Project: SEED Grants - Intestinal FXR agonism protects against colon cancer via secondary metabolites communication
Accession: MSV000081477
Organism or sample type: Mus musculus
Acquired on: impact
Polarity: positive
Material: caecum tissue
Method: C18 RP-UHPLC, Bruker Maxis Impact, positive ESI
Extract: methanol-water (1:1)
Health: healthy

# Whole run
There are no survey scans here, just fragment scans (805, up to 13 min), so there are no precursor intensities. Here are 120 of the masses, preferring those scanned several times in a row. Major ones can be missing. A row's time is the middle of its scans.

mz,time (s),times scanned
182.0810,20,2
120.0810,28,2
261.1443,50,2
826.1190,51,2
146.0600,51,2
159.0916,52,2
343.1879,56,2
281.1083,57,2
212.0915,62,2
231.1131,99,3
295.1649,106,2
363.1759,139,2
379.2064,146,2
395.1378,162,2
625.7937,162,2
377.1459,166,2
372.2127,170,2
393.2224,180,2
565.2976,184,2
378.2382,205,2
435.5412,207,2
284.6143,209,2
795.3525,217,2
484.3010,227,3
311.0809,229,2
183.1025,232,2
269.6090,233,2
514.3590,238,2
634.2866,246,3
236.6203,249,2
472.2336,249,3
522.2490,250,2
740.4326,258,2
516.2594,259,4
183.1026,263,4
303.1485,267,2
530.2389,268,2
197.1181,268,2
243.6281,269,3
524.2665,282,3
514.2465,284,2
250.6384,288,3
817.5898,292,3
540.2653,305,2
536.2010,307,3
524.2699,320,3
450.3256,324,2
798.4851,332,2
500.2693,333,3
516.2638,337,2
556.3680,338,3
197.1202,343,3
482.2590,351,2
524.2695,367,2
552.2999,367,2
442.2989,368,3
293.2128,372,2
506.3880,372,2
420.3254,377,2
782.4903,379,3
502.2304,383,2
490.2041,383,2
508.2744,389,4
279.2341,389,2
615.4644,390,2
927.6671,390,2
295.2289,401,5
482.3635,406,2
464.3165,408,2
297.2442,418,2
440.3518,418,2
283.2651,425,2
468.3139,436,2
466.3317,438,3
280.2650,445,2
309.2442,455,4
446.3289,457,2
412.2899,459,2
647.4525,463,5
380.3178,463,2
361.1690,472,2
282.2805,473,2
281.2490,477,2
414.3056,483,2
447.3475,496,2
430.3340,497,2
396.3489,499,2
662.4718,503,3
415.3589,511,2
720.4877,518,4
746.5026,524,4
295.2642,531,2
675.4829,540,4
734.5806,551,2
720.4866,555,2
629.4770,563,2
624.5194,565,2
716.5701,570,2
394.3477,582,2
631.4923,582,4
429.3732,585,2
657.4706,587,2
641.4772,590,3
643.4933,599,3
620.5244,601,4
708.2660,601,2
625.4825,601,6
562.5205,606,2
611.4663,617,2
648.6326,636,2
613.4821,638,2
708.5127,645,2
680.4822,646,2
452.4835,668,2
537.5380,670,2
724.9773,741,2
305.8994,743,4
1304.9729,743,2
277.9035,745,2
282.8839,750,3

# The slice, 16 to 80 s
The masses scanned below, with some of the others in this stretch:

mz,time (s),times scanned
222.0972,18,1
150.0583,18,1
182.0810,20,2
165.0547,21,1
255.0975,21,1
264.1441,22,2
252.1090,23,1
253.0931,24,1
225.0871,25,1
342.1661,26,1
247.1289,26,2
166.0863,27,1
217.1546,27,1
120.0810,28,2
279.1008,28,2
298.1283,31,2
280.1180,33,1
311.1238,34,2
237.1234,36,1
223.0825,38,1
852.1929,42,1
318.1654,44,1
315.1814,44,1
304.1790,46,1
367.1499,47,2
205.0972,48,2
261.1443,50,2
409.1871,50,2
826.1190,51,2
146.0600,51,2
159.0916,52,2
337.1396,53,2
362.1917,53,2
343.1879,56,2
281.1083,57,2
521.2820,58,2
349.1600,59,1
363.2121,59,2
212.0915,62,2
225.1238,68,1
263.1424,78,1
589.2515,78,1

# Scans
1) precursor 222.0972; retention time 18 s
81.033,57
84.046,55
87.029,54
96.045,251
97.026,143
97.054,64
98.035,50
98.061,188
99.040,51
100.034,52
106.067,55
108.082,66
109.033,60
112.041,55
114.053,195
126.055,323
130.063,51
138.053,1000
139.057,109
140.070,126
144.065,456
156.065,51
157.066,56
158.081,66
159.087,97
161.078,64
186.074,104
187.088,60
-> Losses from the precursor: 2 H2O to 186.074. Tentatively N-acetylglucosamine, CC(=O)NC1C(O)OC(CO)C(O)C1O or a related isomer (C8H15NO6, [M+H]+). Confidence 0.58. Class: Organooxygen compounds.
Candidates for C8H15NO6 [M+H]+, with the chance of each: 0.30 N-acetylglucosamine, CC(=O)NC1C(O)OC(CO)C(O)C1O; 0.21 N-Acetyl-D-Mannosamine, CC(=O)NC(C=O)C(O)C(O)C(O)CO; 0.49 not listed

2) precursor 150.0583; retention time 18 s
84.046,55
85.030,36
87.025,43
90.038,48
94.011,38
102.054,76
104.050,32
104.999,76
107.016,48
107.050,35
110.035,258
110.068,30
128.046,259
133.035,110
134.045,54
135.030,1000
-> The ion is C5H12NO2S+. This scan alone may not settle the call. Much of the strong signal is not assigned to this ion.

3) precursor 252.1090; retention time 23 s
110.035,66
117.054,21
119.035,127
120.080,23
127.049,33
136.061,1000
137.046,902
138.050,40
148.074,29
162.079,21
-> [M+H]+ of C10H13N5O3; best candidate, uncertain: Deoxyadenosine, Nc1ncnc2c1ncn2C1CC(O)C(CO)O1. Confidence 0.58.
Candidates for C10H13N5O3 [M+H]+, with the chance of each: 0.58 Deoxyadenosine, Nc1ncnc2c1ncn2C1CC(O)C(CO)O1; 0.04 5'-deoxyadenosine, CC1OC(n2cnc3c(N)ncnc32)C(O)C1O; 0.04 cordycepin, Nc1ncnc2c1ncn2C1OC(CO)CC1O; 0.34 not listed

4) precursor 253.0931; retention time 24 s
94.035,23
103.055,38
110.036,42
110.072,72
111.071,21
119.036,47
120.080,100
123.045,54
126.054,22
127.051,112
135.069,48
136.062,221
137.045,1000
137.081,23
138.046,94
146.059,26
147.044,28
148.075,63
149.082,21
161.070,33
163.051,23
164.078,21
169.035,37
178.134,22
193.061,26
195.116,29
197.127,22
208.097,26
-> Ion C10H13N4O4+, likely [M+H]+ of C10H12N4O4; structure open. This scan alone may not settle the call. Confidence 0.80.
Candidates for C10H12N4O4 [M+H]+, with the chance of each: 0.23 Deoxyinosine, O=c1[nH]cnc2c1ncn2C1CC(O)C(CO)O1; 0.10 O=c1[nH]cnc2c1ncn2C1OC(CO)CC1O; 0.06 O=c1[nH]cnc2c1ncn2C1COC(CO)C1O; 0.61 not listed

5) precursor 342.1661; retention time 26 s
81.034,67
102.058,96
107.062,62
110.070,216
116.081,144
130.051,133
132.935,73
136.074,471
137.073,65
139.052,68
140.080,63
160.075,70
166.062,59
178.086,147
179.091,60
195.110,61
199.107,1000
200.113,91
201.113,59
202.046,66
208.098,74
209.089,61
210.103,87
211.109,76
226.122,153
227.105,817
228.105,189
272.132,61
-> Best ion formula, uncertain: C15H24N3O6+. This scan alone may not settle the call. Confidence 0.70.
Candidates for C15H23N3O6 [M+H]+, with the chance of each: 0.10 Pro-Glu-Pro, O=C(O)CCC(NC(=O)C1CCCN1)C(=O)N1CCCC1C(=O)O; 0.04 Glu-Pro-Pro, NC(CCC(=O)O)C(=O)N1CCCC1C(=O)N1CCCC1C(=O)O; 0.86 not listed

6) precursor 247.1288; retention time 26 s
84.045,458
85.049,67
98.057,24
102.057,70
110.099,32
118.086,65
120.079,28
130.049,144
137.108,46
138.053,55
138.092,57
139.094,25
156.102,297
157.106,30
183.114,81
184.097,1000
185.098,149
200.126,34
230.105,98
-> [M+H]+ of C10H18N2O5; best candidate, uncertain: gamma-glutamylvaline, CC(C)C(NC(=O)CCC(N)C(=O)O)C(=O)O. Confidence 0.53. Class: Carboxylic acids and derivatives.
Candidates for C10H18N2O5 [M+H]+, with the chance of each: 0.53 gamma-glutamylvaline, CC(C)C(NC(=O)CCC(N)C(=O)O)C(=O)O; 0.04 2-amino-5-[[(1S)-1-carboxybutyl]amino]-5-oxopentanoic acid, CCCC(NC(=O)CCC(N)C(=O)O)C(=O)O; 0.03 H-glu-val-oh, CC(C)C(NC(=O)C(N)CCC(=O)O)C(=O)O; 0.40 not listed

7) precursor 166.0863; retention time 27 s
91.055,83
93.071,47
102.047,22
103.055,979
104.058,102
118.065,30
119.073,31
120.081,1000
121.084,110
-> Losses from the precursor: CH2O2 to 120.081. [M+H]+ of C9H11NO2; best candidate, uncertain: Phenylalanine, NC(Cc1ccccc1)C(=O)O. Confidence 0.67.
Candidates for C9H11NO2 [M+H]+, with the chance of each: 0.67 Phenylalanine, NC(Cc1ccccc1)C(=O)O; 0.33 not listed

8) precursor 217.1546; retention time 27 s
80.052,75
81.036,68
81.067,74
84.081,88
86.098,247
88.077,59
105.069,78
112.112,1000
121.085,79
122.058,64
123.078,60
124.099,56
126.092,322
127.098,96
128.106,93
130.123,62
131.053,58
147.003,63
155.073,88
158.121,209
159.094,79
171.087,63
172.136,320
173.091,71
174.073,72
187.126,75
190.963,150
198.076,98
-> Losses from the precursor: C3H9NO2 to 126.092. The ion is C10H21N2O3+. Confidence 0.98. Class: Carboxylic acids and derivatives. This scan alone may not settle the call.
Candidates for C10H20N2O3 [M+H]+, with the chance of each: 0.06 CC(C)CC(NC(C)CC(N)=O)C(=O)O; 0.04 CCC(C)C(NC(C)CC(N)=O)C(=O)O; 0.90 not listed

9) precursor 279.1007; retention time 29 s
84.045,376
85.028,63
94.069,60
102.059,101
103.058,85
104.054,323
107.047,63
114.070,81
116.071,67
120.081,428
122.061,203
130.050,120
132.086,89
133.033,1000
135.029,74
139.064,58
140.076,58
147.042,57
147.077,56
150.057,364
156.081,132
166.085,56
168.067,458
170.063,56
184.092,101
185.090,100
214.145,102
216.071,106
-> Losses from the precursor: C5H7NO3 to 150.057. [M+H]+ of C10H18N2O5S, probably gamma-Glutamylmethionine, CSCCC(NC(=O)CCC(N)C(=O)O)C(=O)O. Confidence 0.73. Class: Carboxylic acids and derivatives.
Candidates for C10H18N2O5S [M+H]+, with the chance of each: 0.73 gamma-Glutamylmethionine, CSCCC(NC(=O)CCC(N)C(=O)O)C(=O)O; 0.27 not listed

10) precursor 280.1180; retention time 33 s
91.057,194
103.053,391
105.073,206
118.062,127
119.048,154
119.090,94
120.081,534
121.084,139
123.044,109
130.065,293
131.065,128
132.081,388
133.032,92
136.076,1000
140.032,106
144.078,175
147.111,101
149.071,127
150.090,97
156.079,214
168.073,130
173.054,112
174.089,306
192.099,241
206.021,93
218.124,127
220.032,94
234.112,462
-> Losses from the precursor: CH2O2 to 234.112. Best ion formula, uncertain: C14H18NO5+. This scan alone may not settle the call. Confidence 0.84.

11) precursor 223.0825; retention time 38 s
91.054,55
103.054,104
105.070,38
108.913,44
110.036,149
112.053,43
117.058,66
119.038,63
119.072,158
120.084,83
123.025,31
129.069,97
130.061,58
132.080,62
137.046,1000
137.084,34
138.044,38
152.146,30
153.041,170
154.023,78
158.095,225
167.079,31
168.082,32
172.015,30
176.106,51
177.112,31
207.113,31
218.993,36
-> Best ion formula, uncertain: C9H11N4O3+. Confidence 0.52.
Candidates for C9H10N4O3 [M+H]+, with the chance of each: 0.15 9-[(2R,4S)-4-(hydroxymethyl)oxetan-2-yl]-1H-purin-6-one, O=c1[nH]cnc2c1ncn2C1CC(CO)O1; 0.03 9-[(2R,4S)-4-hydroxyoxolan-2-yl]-1H-purin-6-one, O=c1[nH]cnc2c1ncn2C1CC(O)CO1; 0.82 not listed

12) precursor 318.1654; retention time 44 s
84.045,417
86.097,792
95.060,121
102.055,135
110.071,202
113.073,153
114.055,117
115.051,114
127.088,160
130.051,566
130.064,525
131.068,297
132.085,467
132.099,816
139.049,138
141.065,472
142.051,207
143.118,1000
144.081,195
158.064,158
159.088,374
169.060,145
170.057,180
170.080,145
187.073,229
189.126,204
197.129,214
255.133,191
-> Best ion formula, uncertain: C13H24N3O6+. Confidence 0.54.
Candidates for C13H23N3O6 [M+H]+, with the chance of each: 0.07 Glu-Gly-Leu, CC(C)CC(NC(=O)CNC(=O)C(N)CCC(=O)O)C(=O)O; 0.05 CC(C)CC(NC(=O)CNC(=O)CCC(N)C(=O)O)C(=O)O (in silico); 0.03 Gly-Glu-Leu, CC(C)CC(NC(=O)C(CCC(=O)O)NC(=O)CN)C(=O)O; 0.85 not listed

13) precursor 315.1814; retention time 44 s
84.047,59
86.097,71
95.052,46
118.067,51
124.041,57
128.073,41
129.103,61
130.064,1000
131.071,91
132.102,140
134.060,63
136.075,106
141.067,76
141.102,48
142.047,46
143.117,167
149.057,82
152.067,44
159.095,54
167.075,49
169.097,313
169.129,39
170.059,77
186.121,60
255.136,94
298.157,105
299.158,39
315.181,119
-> Losses from the precursor: NH3 to 298.157. Ion C17H23N4O2+, likely [M+H]+ of C17H22N4O2; structure open. This scan alone may not settle the call. Confidence 0.80.

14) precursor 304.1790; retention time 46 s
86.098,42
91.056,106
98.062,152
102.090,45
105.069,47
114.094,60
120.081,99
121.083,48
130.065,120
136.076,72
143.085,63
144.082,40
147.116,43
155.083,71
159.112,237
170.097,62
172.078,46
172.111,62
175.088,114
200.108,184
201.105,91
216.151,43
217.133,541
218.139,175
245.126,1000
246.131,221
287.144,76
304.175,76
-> Likely N=C(N)NCCCC1NC(=O)C(Cc2ccccc2)NC1=O or a close isomer (C15H21N5O2, [M+H]+). Confidence 0.75. Class: Carboxylic acids and derivatives.

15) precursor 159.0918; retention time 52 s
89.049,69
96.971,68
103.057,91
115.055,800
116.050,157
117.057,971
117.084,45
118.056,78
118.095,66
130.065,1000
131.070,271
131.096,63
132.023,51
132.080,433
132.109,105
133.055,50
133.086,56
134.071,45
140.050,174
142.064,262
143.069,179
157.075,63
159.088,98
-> Losses from the precursor: HCN to 132.080. Ion C10H11N2+, likely [M+H]+ of C10H10N2; structure open. Confidence 0.88. Class: Indoles and derivatives. This scan alone may not settle the call.
Candidates for C10H10N2 [M+H]+, with the chance of each: 0.35 1,2,3,4-tetrahydropyrrolo[2,3-b]indole, c1ccc2c3c([nH]c2c1)NCC3; 0.13 3-(aziridin-2-yl)-1H-indole, c1ccc2c(C3CN3)c[nH]c2c1; 0.07 2-(1H-indol-3-yl)ethanimine, N=CCc1c[nH]c2ccccc12; 0.45 not listed

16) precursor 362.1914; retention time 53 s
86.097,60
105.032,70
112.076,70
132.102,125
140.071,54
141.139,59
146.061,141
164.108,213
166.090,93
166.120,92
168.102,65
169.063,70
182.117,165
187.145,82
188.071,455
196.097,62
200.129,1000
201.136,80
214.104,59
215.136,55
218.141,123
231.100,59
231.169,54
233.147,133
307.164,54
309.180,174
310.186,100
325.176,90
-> Losses from the precursor: C5H7NO3 to 233.147. Small ions: 141.139 C8H17N2+, 86.097 C5H12N+. No formula scored well. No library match.

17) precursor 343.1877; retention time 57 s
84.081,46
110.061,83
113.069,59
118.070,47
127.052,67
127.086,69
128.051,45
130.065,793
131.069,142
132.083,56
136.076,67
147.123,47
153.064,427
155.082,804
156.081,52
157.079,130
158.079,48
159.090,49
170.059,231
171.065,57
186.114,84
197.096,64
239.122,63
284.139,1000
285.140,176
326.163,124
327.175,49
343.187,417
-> Losses from the precursor: NH3 to 326.163. Tentatively NC(N)=NCCCC1NC(=O)C(Cc2c[nH]c3ccccc23)NC1=O or a related isomer (C17H22N6O2, [M+H]+). Confidence 0.52. Class: Indoles and derivatives.

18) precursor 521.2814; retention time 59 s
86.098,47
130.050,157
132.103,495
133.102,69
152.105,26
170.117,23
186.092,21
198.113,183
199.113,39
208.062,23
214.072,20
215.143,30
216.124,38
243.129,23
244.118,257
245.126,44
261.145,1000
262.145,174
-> The ion is C22H41N4O10+. Confidence 0.99. Class: Carboxylic acids and derivatives.

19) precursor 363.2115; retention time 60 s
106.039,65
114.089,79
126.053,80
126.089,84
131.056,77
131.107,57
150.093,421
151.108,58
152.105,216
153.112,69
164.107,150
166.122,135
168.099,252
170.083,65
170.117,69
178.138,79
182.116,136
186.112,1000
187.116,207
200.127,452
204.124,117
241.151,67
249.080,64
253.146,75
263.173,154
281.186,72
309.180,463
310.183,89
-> Losses from the precursor: 3 H2O to 309.180. Ion C16H31N2O7+, likely [M+H]+ of C16H30N2O7; structure open. Confidence 0.85.

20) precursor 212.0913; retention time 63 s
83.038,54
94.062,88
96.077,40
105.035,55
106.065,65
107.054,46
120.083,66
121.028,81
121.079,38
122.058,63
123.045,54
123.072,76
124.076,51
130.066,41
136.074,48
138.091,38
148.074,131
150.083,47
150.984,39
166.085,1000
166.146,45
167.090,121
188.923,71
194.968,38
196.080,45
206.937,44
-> Ion C10H14NO4+, likely [M+H]+ of C10H13NO4; structure open. Confidence 0.92.

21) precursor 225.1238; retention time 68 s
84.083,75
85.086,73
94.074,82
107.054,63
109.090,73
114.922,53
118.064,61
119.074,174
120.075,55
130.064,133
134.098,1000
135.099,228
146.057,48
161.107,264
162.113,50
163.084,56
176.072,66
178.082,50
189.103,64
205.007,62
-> Losses from the precursor: CH2O2 + H2O to 161.107. Best ion formula, uncertain: C11H17N2O3+. Confidence 0.63.

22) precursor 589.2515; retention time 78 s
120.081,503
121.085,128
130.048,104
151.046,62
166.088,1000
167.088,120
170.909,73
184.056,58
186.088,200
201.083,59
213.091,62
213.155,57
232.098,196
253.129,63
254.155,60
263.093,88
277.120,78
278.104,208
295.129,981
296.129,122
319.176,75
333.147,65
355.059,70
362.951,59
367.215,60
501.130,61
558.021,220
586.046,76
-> The ion is C28H37N4O10+. Confidence 1.00. Class: Carboxylic acids and derivatives.

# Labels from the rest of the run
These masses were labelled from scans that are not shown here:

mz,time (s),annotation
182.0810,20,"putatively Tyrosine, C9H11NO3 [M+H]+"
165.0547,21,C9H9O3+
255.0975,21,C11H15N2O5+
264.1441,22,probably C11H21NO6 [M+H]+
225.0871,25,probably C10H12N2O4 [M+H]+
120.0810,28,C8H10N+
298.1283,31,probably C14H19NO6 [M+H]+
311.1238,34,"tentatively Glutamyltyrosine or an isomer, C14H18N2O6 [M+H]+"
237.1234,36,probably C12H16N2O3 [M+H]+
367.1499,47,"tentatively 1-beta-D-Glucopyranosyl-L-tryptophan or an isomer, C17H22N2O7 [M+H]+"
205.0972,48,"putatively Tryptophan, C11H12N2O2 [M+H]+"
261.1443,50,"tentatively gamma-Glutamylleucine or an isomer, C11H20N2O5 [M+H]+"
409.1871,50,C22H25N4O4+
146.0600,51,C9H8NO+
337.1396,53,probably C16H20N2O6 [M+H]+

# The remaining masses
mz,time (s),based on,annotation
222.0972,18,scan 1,"tentatively N-acetylglucosamine or an isomer, C8H15NO6 [M+H]+"
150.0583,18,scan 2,probably C5H12NO2S+ (the spectrum may be mixed)
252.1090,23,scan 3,"tentatively Deoxyadenosine, C10H13N5O3 [M+H]+"
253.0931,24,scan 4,probably C10H12N4O4 [M+H]+
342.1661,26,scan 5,tentatively C15H24N3O6+
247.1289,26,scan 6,"tentatively gamma-glutamylvaline, C10H18N2O5 [M+H]+"
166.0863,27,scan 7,"tentatively Phenylalanine, C9H11NO2 [M+H]+"
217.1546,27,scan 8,probably C10H21N2O3+
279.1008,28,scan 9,"likely gamma-Glutamylmethionine, C10H18N2O5S [M+H]+"
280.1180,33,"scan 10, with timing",probably [M+H-H2O]+ of the molecule that gives 298.1283 (C14H19NO6)
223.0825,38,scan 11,tentatively C9H11N4O3+
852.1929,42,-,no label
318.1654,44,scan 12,tentatively C13H24N3O6+
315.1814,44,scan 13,probably C17H22N4O2 [M+H]+
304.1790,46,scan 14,"likely N=C(N)NCCCC1NC(=O)C(Cc2ccccc2)NC1=O or an isomer, C15H21N5O2 [M+H]+"
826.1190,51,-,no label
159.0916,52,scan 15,probably C10H10N2 [M+H]+
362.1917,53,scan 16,no label
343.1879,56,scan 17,"tentatively NC(N)=NCCCC1NC(=O)C(Cc2c[nH]c3ccccc23)NC1=O or an isomer, C17H22N6O2 [M+H]+"
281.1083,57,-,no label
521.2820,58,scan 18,C22H41N4O10+
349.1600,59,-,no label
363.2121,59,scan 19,probably C16H30N2O7 [M+H]+
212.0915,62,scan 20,probably C10H13NO4 [M+H]+
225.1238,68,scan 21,tentatively C11H17N2O3+
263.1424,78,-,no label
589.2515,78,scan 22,C28H37N4O10+

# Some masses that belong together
- At 31 s, 2 masses probably come from one molecule, C14H19NO6: 298.1283 [M+H]+ and 280.1180 [M+H-H2O]+.